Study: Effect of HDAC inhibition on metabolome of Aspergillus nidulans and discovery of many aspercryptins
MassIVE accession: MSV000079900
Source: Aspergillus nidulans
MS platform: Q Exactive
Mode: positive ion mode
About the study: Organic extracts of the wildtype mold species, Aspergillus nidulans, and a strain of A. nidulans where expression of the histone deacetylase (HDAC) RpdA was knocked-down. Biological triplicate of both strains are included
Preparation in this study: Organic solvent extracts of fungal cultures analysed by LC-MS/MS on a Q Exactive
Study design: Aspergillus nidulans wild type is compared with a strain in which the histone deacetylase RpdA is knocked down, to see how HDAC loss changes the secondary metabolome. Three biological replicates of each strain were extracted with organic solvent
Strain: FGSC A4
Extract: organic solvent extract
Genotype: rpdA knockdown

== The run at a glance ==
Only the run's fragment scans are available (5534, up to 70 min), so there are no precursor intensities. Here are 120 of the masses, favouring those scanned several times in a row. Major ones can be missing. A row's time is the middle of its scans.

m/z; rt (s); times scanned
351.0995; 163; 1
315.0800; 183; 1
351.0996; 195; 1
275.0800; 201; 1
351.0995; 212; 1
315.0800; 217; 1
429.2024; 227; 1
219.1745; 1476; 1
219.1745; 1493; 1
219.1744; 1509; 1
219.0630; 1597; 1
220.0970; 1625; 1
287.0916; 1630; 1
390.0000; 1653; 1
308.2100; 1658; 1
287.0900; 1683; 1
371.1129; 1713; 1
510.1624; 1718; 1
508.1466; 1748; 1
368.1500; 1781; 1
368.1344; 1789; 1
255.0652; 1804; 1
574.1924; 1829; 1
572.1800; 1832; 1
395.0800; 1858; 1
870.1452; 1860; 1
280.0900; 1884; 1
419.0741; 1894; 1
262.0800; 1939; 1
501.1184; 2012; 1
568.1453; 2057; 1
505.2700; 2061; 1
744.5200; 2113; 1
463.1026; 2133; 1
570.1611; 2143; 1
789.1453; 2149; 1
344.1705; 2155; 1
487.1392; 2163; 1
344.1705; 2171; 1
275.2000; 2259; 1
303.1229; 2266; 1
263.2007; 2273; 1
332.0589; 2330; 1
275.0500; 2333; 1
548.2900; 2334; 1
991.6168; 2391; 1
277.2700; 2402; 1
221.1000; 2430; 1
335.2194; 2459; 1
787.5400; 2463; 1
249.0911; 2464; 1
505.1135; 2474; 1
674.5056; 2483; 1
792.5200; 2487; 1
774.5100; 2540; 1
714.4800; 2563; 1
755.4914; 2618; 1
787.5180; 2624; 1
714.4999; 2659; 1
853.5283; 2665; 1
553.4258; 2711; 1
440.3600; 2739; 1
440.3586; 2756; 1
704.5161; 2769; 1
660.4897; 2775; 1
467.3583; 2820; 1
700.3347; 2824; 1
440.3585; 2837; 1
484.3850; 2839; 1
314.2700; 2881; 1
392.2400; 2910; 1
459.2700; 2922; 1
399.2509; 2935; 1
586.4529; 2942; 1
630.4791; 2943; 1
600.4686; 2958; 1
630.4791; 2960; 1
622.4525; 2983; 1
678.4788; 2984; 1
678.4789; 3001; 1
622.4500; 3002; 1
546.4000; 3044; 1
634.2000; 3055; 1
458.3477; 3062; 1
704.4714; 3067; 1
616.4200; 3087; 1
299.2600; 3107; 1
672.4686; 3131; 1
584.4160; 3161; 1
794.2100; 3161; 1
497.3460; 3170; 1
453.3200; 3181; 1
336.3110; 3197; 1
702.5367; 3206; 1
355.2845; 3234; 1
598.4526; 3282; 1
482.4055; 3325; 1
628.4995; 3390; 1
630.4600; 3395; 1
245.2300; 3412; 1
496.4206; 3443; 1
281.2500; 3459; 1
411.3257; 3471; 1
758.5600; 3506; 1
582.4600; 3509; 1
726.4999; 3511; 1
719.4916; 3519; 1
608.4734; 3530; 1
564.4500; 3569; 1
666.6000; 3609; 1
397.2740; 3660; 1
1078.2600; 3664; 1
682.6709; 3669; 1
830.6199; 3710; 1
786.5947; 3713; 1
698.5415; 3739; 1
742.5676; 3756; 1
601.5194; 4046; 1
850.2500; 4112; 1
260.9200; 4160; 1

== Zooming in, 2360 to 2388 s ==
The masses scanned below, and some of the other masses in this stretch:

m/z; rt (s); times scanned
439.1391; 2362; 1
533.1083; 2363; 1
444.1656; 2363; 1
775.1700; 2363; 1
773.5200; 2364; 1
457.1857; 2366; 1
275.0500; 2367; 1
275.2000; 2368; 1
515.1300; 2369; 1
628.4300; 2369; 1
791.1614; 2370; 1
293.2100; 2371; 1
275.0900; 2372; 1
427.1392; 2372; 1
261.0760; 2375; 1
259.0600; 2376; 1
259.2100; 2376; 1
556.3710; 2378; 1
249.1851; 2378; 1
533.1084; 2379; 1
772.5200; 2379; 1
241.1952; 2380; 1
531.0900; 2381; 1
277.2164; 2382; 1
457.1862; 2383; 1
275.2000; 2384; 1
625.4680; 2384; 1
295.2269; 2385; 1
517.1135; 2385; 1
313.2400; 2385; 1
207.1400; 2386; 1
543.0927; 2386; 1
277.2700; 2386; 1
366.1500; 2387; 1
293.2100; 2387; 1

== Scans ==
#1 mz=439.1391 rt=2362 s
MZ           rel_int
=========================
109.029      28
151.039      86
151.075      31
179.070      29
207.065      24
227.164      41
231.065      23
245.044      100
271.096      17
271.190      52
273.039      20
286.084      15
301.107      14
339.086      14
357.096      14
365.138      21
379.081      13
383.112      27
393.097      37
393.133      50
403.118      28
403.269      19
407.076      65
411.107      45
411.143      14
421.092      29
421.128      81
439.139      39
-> Likely formula C24H22O8 ([M+H]+, ion C24H23O8+). Estimated probability 0.74.
Fragment ions: 109.029 C6H5O2+ | 151.039 C8H7O3+ | 151.075 C9H11O2+ | 179.070 C10H11O3+ | 207.065 C11H11O4+ | 231.065 C13H11O4+ | 245.044 C13H9O5+ loss of C11H14O3 | 271.096 C16H15O4+ loss of C8H8O4 | 273.039 C14H9O6+ loss of C10H14O2 | 286.084 C16H14O5+• | 301.107 C17H17O5+ loss of C7H6O3 | 339.086 C19H15O6+ loss of C5H8O2 | 365.138 C22H21O5+ loss of C2H2O3 | 379.081 C21H15O7+ loss of C3H8O | 383.112 C21H19O7+ loss of C3H4O | 393.097 C22H17O7+ loss of C2H6O | 393.133 C23H21O6+ loss of CH2O2 | 403.118 C24H19O6+ loss of 2 H2O | 411.107 C22H19O8+ loss of C2H4 | 411.143 C23H23O7+ loss of CO | 421.128 C24H21O7+ loss of H2O | 439.139 C24H23O8+ (precursor)

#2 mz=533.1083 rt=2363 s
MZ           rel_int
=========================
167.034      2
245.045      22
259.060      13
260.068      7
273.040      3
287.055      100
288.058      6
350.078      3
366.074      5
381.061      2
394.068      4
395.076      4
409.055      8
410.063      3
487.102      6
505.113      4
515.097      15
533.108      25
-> Likely formula C28H20O11 ([M+H]+, ion C28H21O11+). Estimated probability 0.98.
Fragment ions: 245.045 C13H9O5+ | 259.060 C14H11O5+ | 287.055 C15H11O6+ | 409.055 C21H13O9+ loss of C7H8O2 | 487.102 C27H19O9+ loss of CH2O2 | 515.097 C28H19O10+ loss of H2O | 533.108 C28H21O11+ (precursor)
Structure candidates for C28H20O11 [M+H]+, most likely first: CC1CC(=O)c2c(cc3c(-c4c(O)cc(O)c5c(O)c6c(=O)cc(CO)oc6cc45)c(O)cc(O)c3c2O)O1 0.17 | none of these 0.83

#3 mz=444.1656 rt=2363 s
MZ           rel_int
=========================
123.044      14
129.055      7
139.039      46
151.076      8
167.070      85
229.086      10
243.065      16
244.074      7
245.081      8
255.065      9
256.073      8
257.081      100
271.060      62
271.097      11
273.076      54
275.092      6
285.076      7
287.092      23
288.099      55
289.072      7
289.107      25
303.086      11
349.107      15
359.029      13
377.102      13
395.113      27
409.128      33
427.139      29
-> Likely formula C23H22O8 ([M+NH4]+, ion C23H26NO8+). Estimated probability 0.99.
Fragment ions: 123.044 C7H7O2+ | 129.055 C6H9O3+ | 139.039 C7H7O3+ | 151.076 C9H11O2+ | 167.070 C9H11O3+ | 229.086 C14H13O3+ | 243.065 C14H11O4+ | 245.081 C14H13O4+ loss of C9H13NO4 | 255.065 C15H11O4+ loss of C8H15NO4 | 257.081 C15H13O4+ loss of C8H13NO4 | 271.060 C15H11O5+ loss of C8H15NO3 | 271.097 C16H15O4+ loss of C7H11NO4 | 273.076 C15H13O5+ loss of C8H13NO3 | 275.092 C15H15O5+ loss of C8H11NO3 | 285.076 C16H13O5+ loss of C7H13NO3 | 287.092 C16H15O5+ loss of C7H11NO3 | 288.099 C16H16O5+• | 289.072 C15H13O6+ loss of C8H13NO2 | 289.107 C16H17O5+ loss of C7H9NO3 | 303.086 C16H15O6+ loss of C7H11NO2 | 349.107 C21H17O5+ | 377.102 C22H17O6+ | 395.113 C22H19O7+ | 409.128 C23H21O7+ loss of H2O + NH3 | 427.139 C23H23O8+ loss of NH3

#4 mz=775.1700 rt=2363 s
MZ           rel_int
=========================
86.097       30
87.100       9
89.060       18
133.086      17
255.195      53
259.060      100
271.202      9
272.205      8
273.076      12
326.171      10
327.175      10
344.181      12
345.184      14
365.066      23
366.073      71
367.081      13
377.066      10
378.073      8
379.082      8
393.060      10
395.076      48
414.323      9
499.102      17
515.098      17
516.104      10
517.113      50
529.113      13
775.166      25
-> Fragments with one fitting formula: 89.060 C4H9O2+, 86.097 C5H12N+. Possible markers: 89.060 (polyethylene glycol unit), 86.097 (leucine or isoleucine immonium). No confident formula. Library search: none.

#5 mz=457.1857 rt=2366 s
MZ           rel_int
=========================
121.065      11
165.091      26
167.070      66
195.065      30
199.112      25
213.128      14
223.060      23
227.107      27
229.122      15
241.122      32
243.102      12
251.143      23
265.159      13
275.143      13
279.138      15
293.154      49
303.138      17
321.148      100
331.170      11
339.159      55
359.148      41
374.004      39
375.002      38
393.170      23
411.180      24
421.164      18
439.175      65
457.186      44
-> Ion formula C25H29O8+; adduct and structure open. Estimated probability 1.00.
Fragment ions: 121.065 C8H9O+ | 165.091 C10H13O2+ | 167.070 C9H11O3+ | 195.065 C10H11O4+ | 199.112 C14H15O+ | 213.128 C15H17O+ | 223.060 C11H11O5+ | 227.107 C15H15O2+ | 229.122 C15H17O2+ | 241.122 C16H17O2+ | 243.102 C15H15O3+ | 251.143 C18H19O+ | 265.159 C19H21O+ loss of C6H8O7 | 275.143 C20H19O+ loss of C5H10O7 | 279.138 C19H19O2+ loss of C6H10O6 | 293.154 C20H21O2+ loss of C5H8O6 | 303.138 C21H19O2+ loss of C4H10O6 | 321.148 C21H21O3+ loss of C4H8O5 | 331.170 C23H23O2+ loss of C2H6O6 | 339.159 C21H23O4+ loss of C4H6O4 | 393.170 C24H25O5+ loss of CH2O2 + H2O | 411.180 C24H27O6+ loss of CH2O2 | 421.164 C25H25O6+ loss of 2 H2O | 439.175 C25H27O7+ loss of H2O | 457.186 C25H29O8+ (precursor)

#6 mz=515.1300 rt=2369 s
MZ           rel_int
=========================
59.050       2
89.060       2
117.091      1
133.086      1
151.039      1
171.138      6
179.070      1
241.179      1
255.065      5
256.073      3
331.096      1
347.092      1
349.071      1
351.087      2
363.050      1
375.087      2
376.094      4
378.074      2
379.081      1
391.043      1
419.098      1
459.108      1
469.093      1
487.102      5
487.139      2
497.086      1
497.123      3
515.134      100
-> Fragments with one fitting formula: 117.091 C6H13O2+, 89.060 C4H9O2+, 59.050 C3H7O+. Possible markers: 89.060 (polyethylene glycol unit). No confident formula. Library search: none.

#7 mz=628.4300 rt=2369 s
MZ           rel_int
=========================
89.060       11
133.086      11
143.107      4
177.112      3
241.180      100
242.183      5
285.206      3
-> Likely formula C30H58O12 ([M+NH4]+, ion C30H62NO12+). Estimated probability 0.84.
Fragment ions: 89.060 C4H9O2+ | 133.086 C6H13O3+ | 143.107 C8H15O2+ | 241.180 C14H25O3+

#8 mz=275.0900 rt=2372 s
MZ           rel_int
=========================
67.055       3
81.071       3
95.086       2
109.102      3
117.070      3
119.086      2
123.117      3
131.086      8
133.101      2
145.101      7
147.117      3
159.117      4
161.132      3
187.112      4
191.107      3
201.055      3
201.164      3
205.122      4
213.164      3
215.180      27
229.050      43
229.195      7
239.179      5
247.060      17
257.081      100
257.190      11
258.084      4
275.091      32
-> Losses from the precursor: H2O to 257.081, C2H4 to 247.060, C2H6O to 229.050. Fragments with one fitting formula: 145.101 C11H13+, 131.086 C10H11+. No confident formula. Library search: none.

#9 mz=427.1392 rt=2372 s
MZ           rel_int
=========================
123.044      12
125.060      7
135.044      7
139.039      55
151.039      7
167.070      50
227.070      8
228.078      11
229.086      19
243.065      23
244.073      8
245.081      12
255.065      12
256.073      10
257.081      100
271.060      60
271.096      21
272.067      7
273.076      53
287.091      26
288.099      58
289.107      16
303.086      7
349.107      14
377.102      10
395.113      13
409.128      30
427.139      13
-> Ion formula C23H23O8+; adduct and structure open. Estimated probability 0.99.
Fragment ions: 123.044 C7H7O2+ | 125.060 C7H9O2+ | 135.044 C8H7O2+ | 139.039 C7H7O3+ | 151.039 C8H7O3+ | 167.070 C9H11O3+ | 227.070 C14H11O3+ | 228.078 C14H12O3+• | 229.086 C14H13O3+ loss of C9H10O5 | 243.065 C14H11O4+ loss of C9H12O4 | 245.081 C14H13O4+ loss of C9H10O4 | 255.065 C15H11O4+ loss of C8H12O4 | 256.073 C15H12O4+• | 257.081 C15H13O4+ loss of C8H10O4 | 271.060 C15H11O5+ loss of C8H12O3 | 271.096 C16H15O4+ loss of C7H8O4 | 273.076 C15H13O5+ loss of C8H10O3 | 287.091 C16H15O5+ loss of C7H8O3 | 288.099 C16H16O5+• | 289.107 C16H17O5+ loss of C7H6O3 | 303.086 C16H15O6+ loss of C7H8O2 | 349.107 C21H17O5+ loss of C2H6O3 | 377.102 C22H17O6+ | 395.113 C22H19O7+ loss of CH4O | 409.128 C23H21O7+ loss of H2O | 427.139 C23H23O8+ (precursor)

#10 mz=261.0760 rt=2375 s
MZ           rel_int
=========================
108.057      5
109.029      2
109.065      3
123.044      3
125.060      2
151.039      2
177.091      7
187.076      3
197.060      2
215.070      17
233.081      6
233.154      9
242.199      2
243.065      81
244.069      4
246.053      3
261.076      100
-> Likely formula C14H12O5 ([M+H]+, ion C14H13O5+). Estimated probability 0.93. Class: Benzodioxins.
Fragment ions: 109.065 C7H9O+ loss of C7H4O4 | 123.044 C7H7O2+ loss of C7H6O3 | 177.091 C11H13O2+ loss of C3O3 | 215.070 C13H11O3+ loss of CH2O2 | 233.081 C13H13O4+ loss of CO | 243.065 C14H11O4+ loss of H2O | 261.076 C14H13O5+ (precursor)
Structure candidates for C14H12O5 [M+H]+, most likely first: Gibellulin B, Cc1cc(O)c2c(c1)Oc1c(O)c(O)cc(C)c1O2 0.09 | Gibellulin A, Cc1cc(O)c2c(c1)Oc1c(C)cc(O)c(O)c1O2 0.06 | 4,8-dimethyldibenzo-p-dioxin-1,2,7-triol, Cc1cc2c(cc1O)Oc1c(C)cc(O)c(O)c1O2 0.05 | 2,6,7-trihydroxy-9-methyl-2,9-dihydroxanthen-3-one, CC1C2=CC(O)C(=O)C=C2Oc2cc(O)c(O)cc21 0.05 | CC1=C(c2c(O)cc(C)cc2O)C(O)=CC(=O)C1=O 0.04 | none of these 0.71

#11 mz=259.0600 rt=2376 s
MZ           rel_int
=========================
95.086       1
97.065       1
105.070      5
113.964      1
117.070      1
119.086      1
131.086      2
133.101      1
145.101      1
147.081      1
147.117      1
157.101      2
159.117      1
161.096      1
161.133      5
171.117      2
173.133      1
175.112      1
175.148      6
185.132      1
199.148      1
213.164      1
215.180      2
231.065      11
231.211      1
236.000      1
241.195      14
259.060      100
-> Ion formula C14H11O5+; adduct and structure open. May be an in-source fragment.

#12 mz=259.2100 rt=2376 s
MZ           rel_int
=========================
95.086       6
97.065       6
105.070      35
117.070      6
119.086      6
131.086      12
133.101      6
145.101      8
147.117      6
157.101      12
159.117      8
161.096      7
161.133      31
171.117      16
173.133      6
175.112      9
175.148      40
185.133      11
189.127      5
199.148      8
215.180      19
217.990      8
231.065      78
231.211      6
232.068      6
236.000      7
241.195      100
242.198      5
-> No confident formula. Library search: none.

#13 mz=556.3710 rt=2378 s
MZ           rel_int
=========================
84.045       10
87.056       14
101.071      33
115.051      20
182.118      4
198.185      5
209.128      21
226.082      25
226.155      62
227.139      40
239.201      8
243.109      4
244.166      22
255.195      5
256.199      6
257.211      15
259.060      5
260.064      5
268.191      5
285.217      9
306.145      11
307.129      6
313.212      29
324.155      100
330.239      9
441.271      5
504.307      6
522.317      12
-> Likely formula C27H49N5O7 ([M+H]+, ion C27H50N5O7+). Estimated probability 0.93. Class: Carboxylic acids and derivatives.
Fragment ions: 84.045 C4H6NO+ | 87.056 C3H7N2O+ | 101.071 C4H9N2O+ | 115.051 C4H7N2O2+ | 198.185 C12H24NO+ | 209.128 C11H17N2O2+ | 226.082 C9H12N3O4+ | 226.155 C11H20N3O2+ | 227.139 C11H19N2O3+ | 239.201 C15H27O2+ | 244.166 C11H22N3O3+ | 255.195 C15H27O3+ | 257.211 C15H29O3+ | 259.060 C14H11O5+ | 260.064 C7H10N5O6+ | 268.191 C15H26NO3+ | 285.217 C15H29N2O3+ | 313.212 C16H29N2O4+ | 324.155 C15H22N3O5+ | 330.239 C16H32N3O4+ | 441.271 C21H37N4O6+ loss of C6H13NO
Structure candidates for C27H49N5O7 [M+H]+, most likely first: CCCCCCCCCC(O)CC(=O)NC(CC(N)=O)C(=O)NC(CCC(N)=O)C(=O)NC(C=O)CC(C)C 0.46 | CC(C)CC(C=O)NC(=O)C(CCC(N)=O)NC(=O)C(CC(N)=O)NC(=O)CCCCCCCCCCCO 0.07 | CCCCCCCCCCC(O)C(=O)NC(CC(N)=O)C(=O)NC(CCC(N)=O)C(=O)NC(C=O)CC(C)C 0.05 | none of these 0.42

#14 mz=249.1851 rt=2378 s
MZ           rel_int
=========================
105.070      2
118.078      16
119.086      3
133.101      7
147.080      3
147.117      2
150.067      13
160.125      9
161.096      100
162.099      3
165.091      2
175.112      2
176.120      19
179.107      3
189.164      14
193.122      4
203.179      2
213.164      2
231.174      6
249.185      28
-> Ion formula C16H25O2+; adduct and structure open. Estimated probability 1.00.
Fragment ions: 118.078 C9H10+• | 133.101 C10H13+ loss of C6H12O2 | 150.067 C9H10O2+• | 161.096 C11H13O+ loss of C5H12O | 176.120 C12H16O+• | 189.164 C14H21+ loss of C2H4O2 | 193.122 C12H17O2+ loss of C4H8 | 231.174 C16H23O+ loss of H2O | 249.185 C16H25O2+ (precursor)

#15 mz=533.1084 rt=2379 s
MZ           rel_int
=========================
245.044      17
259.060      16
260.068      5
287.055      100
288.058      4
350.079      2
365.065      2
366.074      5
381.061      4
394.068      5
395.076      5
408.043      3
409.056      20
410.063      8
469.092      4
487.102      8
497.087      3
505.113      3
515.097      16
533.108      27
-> Ion formula C28H21O11+; adduct and structure open. Estimated probability 0.99.
Fragment ions: 245.044 C13H9O5+ | 259.060 C14H11O5+ | 287.055 C15H11O6+ | 395.076 C21H15O8+ loss of C7H6O3 | 409.056 C21H13O9+ loss of C7H8O2 | 469.092 C27H17O8+ loss of CH2O2 + H2O | 487.102 C27H19O9+ loss of CH2O2 | 515.097 C28H19O10+ loss of H2O | 533.108 C28H21O11+ (precursor)

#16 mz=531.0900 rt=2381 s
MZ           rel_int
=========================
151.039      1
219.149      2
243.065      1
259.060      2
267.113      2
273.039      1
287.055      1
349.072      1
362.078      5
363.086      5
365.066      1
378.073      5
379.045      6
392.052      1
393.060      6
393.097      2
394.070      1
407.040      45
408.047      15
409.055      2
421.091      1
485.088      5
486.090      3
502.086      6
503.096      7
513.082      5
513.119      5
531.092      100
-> Losses from the precursor: H2O to 513.082, CO to 503.096. No confident formula. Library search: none.

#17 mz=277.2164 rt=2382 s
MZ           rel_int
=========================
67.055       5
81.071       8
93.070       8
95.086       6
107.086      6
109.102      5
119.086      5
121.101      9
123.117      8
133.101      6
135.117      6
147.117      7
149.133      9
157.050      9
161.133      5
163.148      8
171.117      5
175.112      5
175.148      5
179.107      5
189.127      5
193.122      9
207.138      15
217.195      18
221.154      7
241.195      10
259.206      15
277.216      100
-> Ion formula C18H29O2+; adduct and structure open. Estimated probability 1.00.
Fragment ions: 67.055 C5H7+ | 81.071 C6H9+ loss of C12H20O2 | 93.070 C7H9+ loss of C11H20O2 | 95.086 C7H11+ loss of C11H18O2 | 107.086 C8H11+ loss of C10H18O2 | 109.102 C8H13+ loss of C10H16O2 | 119.086 C9H11+ loss of C9H18O2 | 121.101 C9H13+ loss of C9H16O2 | 123.117 C9H15+ loss of C9H14O2 | 133.101 C10H13+ loss of C8H16O2 | 135.117 C10H15+ loss of C8H14O2 | 147.117 C11H15+ loss of C7H14O2 | 149.133 C11H17+ loss of C7H12O2 | 161.133 C12H17+ loss of C6H12O2 | 163.148 C12H19+ loss of C6H10O2 | 175.112 C12H15O+ loss of C6H14O | 175.148 C13H19+ loss of C5H10O2 | 179.107 C11H15O2+ loss of C7H14 | 189.127 C13H17O+ loss of C5H12O | 193.122 C12H17O2+ loss of C6H12 | 207.138 C13H19O2+ loss of C5H10 | 217.195 C16H25+ loss of C2H4O2 | 221.154 C14H21O2+ loss of C4H8 | 241.195 C18H25+ loss of 2 H2O | 259.206 C18H27O+ loss of H2O | 277.216 C18H29O2+ (precursor)

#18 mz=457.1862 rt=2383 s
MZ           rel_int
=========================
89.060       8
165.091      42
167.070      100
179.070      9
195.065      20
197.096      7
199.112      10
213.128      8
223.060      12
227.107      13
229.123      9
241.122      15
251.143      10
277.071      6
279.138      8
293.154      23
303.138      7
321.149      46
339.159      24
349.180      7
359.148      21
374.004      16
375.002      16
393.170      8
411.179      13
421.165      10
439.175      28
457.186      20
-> Ion formula C25H29O8+; adduct and structure open. Estimated probability 1.00.
Fragment ions: 89.060 C4H9O2+ | 165.091 C10H13O2+ | 167.070 C9H11O3+ | 179.070 C10H11O3+ | 195.065 C10H11O4+ | 197.096 C14H13O+ | 199.112 C14H15O+ | 213.128 C15H17O+ | 223.060 C11H11O5+ | 227.107 C15H15O2+ | 229.123 C15H17O2+ | 241.122 C16H17O2+ | 251.143 C18H19O+ | 277.071 C14H13O6+ loss of C11H16O2 | 279.138 C19H19O2+ loss of C6H10O6 | 293.154 C20H21O2+ loss of C5H8O6 | 303.138 C21H19O2+ loss of C4H10O6 | 321.149 C21H21O3+ loss of C4H8O5 | 339.159 C21H23O4+ loss of C4H6O4 | 349.180 C23H25O3+ loss of C2H4O5 | 393.170 C24H25O5+ loss of CH2O2 + H2O | 421.165 C25H25O6+ loss of 2 H2O | 439.175 C25H27O7+ loss of H2O | 457.186 C25H29O8+ (precursor)

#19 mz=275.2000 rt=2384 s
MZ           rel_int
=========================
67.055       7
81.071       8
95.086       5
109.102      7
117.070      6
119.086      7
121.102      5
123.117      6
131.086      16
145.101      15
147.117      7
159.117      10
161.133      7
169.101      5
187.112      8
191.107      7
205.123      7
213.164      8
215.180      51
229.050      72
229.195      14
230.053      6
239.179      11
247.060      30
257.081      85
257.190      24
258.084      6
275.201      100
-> Ion formula probably C18H27O2+. Another ion of the same compound would help confirm this.

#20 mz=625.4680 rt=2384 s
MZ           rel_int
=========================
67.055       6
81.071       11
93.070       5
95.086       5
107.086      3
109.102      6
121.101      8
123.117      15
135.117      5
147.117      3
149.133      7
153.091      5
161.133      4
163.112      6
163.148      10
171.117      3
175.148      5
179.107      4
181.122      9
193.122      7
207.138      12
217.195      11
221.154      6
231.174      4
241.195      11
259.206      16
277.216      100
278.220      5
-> Ion formula C36H65O8+; adduct and structure open. Estimated probability 0.99.
Fragment ions: 67.055 C5H7+ | 81.071 C6H9+ | 93.070 C7H9+ | 95.086 C7H11+ | 109.102 C8H13+ | 121.101 C9H13+ | 123.117 C9H15+ | 135.117 C10H15+ | 149.133 C11H17+ | 153.091 C9H13O2+ | 163.112 C11H15O+ | 163.148 C12H19+ | 175.148 C13H19+ | 181.122 C11H17O2+ | 193.122 C12H17O2+ | 207.138 C13H19O2+ | 217.195 C16H25+ | 221.154 C14H21O2+ | 231.174 C16H23O+ | 241.195 C18H25+ | 259.206 C18H27O+ | 277.216 C18H29O2+

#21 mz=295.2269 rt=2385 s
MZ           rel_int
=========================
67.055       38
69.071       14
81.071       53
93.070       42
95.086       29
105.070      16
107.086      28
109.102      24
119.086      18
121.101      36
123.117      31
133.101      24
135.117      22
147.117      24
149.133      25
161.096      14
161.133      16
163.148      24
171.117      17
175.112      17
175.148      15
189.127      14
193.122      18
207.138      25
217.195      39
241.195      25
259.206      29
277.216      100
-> Ion formula C18H31O3+; adduct and structure open. Estimated probability 1.00.
Fragment ions: 67.055 C5H7+ | 69.071 C5H9+ | 81.071 C6H9+ | 93.070 C7H9+ | 95.086 C7H11+ | 105.070 C8H9+ loss of C10H22O3 | 107.086 C8H11+ loss of C10H20O3 | 109.102 C8H13+ loss of C10H18O3 | 119.086 C9H11+ loss of C9H20O3 | 121.101 C9H13+ loss of C9H18O3 | 123.117 C9H15+ loss of C9H16O3 | 133.101 C10H13+ loss of C8H18O3 | 135.117 C10H15+ loss of C8H16O3 | 147.117 C11H15+ loss of C7H16O3 | 149.133 C11H17+ loss of C7H14O3 | 161.096 C11H13O+ | 161.133 C12H17+ loss of C6H14O3 | 163.148 C12H19+ loss of C6H12O3 | 175.148 C13H19+ loss of C5H12O3 | 193.122 C12H17O2+ loss of C6H14O | 207.138 C13H19O2+ loss of C5H12O | 217.195 C16H25+ loss of C2H6O3 | 241.195 C18H25+ loss of 3 H2O | 259.206 C18H27O+ loss of 2 H2O | 277.216 C18H29O2+ loss of H2O

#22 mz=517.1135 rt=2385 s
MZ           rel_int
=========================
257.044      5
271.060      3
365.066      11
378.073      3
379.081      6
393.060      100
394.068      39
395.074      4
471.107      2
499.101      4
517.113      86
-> Likely formula C28H20O10 ([M+H]+, ion C28H21O10+). Estimated probability 0.97.
Fragment ions: 257.044 C14H9O5+ | 365.066 C20H13O7+ loss of C8H8O3 | 379.081 C21H15O7+ loss of C7H6O3 | 393.060 C21H13O8+ loss of C7H8O2 | 517.113 C28H21O10+ (precursor)

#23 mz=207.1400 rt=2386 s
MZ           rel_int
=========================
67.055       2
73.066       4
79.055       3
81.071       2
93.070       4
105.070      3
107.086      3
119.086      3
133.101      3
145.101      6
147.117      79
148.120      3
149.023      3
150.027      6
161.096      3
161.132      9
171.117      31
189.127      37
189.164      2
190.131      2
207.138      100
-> Ion formula C13H19O2+; adduct and structure open. Estimated probability 0.92.
Fragment ions: 73.066 C4H9O+ loss of C9H10O | 93.070 C7H9+ loss of C6H10O2 | 105.070 C8H9+ loss of C5H10O2 | 145.101 C11H13+ loss of C2H6O2 | 147.117 C11H15+ loss of C2H4O2 | 161.096 C11H13O+ loss of C2H6O | 161.132 C12H17+ loss of CH2O2 | 171.117 C13H15+ loss of 2 H2O | 189.127 C13H17O+ loss of H2O | 207.138 C13H19O2+ (precursor)

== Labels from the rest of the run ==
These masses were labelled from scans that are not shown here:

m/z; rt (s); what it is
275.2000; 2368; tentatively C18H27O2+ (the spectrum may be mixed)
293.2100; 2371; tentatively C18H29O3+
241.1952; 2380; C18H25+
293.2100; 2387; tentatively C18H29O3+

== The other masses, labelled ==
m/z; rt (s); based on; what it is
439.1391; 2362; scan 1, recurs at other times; probably C24H22O8 [M+H]+ (perhaps background, or a peak's tail)
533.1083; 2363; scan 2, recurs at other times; probably C28H20O11 [M+H]+ (perhaps background, or a peak's tail)
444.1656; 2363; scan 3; probably C23H22O8 [M+NH4]+
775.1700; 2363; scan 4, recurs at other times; no label (perhaps background, or a peak's tail)
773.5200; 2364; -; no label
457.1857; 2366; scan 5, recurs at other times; C25H29O8+ (perhaps background, or a peak's tail)
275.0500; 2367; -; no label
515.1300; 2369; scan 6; no label
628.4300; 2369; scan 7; probably C30H58O12 [M+NH4]+
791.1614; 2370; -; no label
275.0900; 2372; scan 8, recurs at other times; no label (perhaps background, or a peak's tail)
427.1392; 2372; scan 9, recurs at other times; C23H23O8+ (perhaps background, or a peak's tail)
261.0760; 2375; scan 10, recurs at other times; probably C14H12O5 [M+H]+ (perhaps background, or a peak's tail)
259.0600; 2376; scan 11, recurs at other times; probably C14H11O5+ (perhaps background, or a peak's tail)
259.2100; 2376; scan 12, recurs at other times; no label (perhaps background, or a peak's tail)
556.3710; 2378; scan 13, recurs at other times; probably C27H49N5O7 [M+H]+ (perhaps background, or a peak's tail)
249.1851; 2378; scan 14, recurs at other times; C16H25O2+ (perhaps background, or a peak's tail)
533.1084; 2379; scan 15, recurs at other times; C28H21O11+ (perhaps background, or a peak's tail)
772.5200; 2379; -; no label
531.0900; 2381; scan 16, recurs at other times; no label (perhaps background, or a peak's tail)
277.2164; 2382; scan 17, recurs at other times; C18H29O2+ (perhaps background, or a peak's tail)
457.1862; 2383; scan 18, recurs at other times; C25H29O8+ (perhaps background, or a peak's tail)
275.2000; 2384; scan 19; tentatively C18H27O2+
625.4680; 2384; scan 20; C36H65O8+
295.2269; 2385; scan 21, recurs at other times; C18H31O3+ (perhaps background, or a peak's tail)
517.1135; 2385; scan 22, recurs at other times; probably C28H20O10 [M+H]+ (perhaps background, or a peak's tail)
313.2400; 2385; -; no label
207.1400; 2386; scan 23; C13H19O2+
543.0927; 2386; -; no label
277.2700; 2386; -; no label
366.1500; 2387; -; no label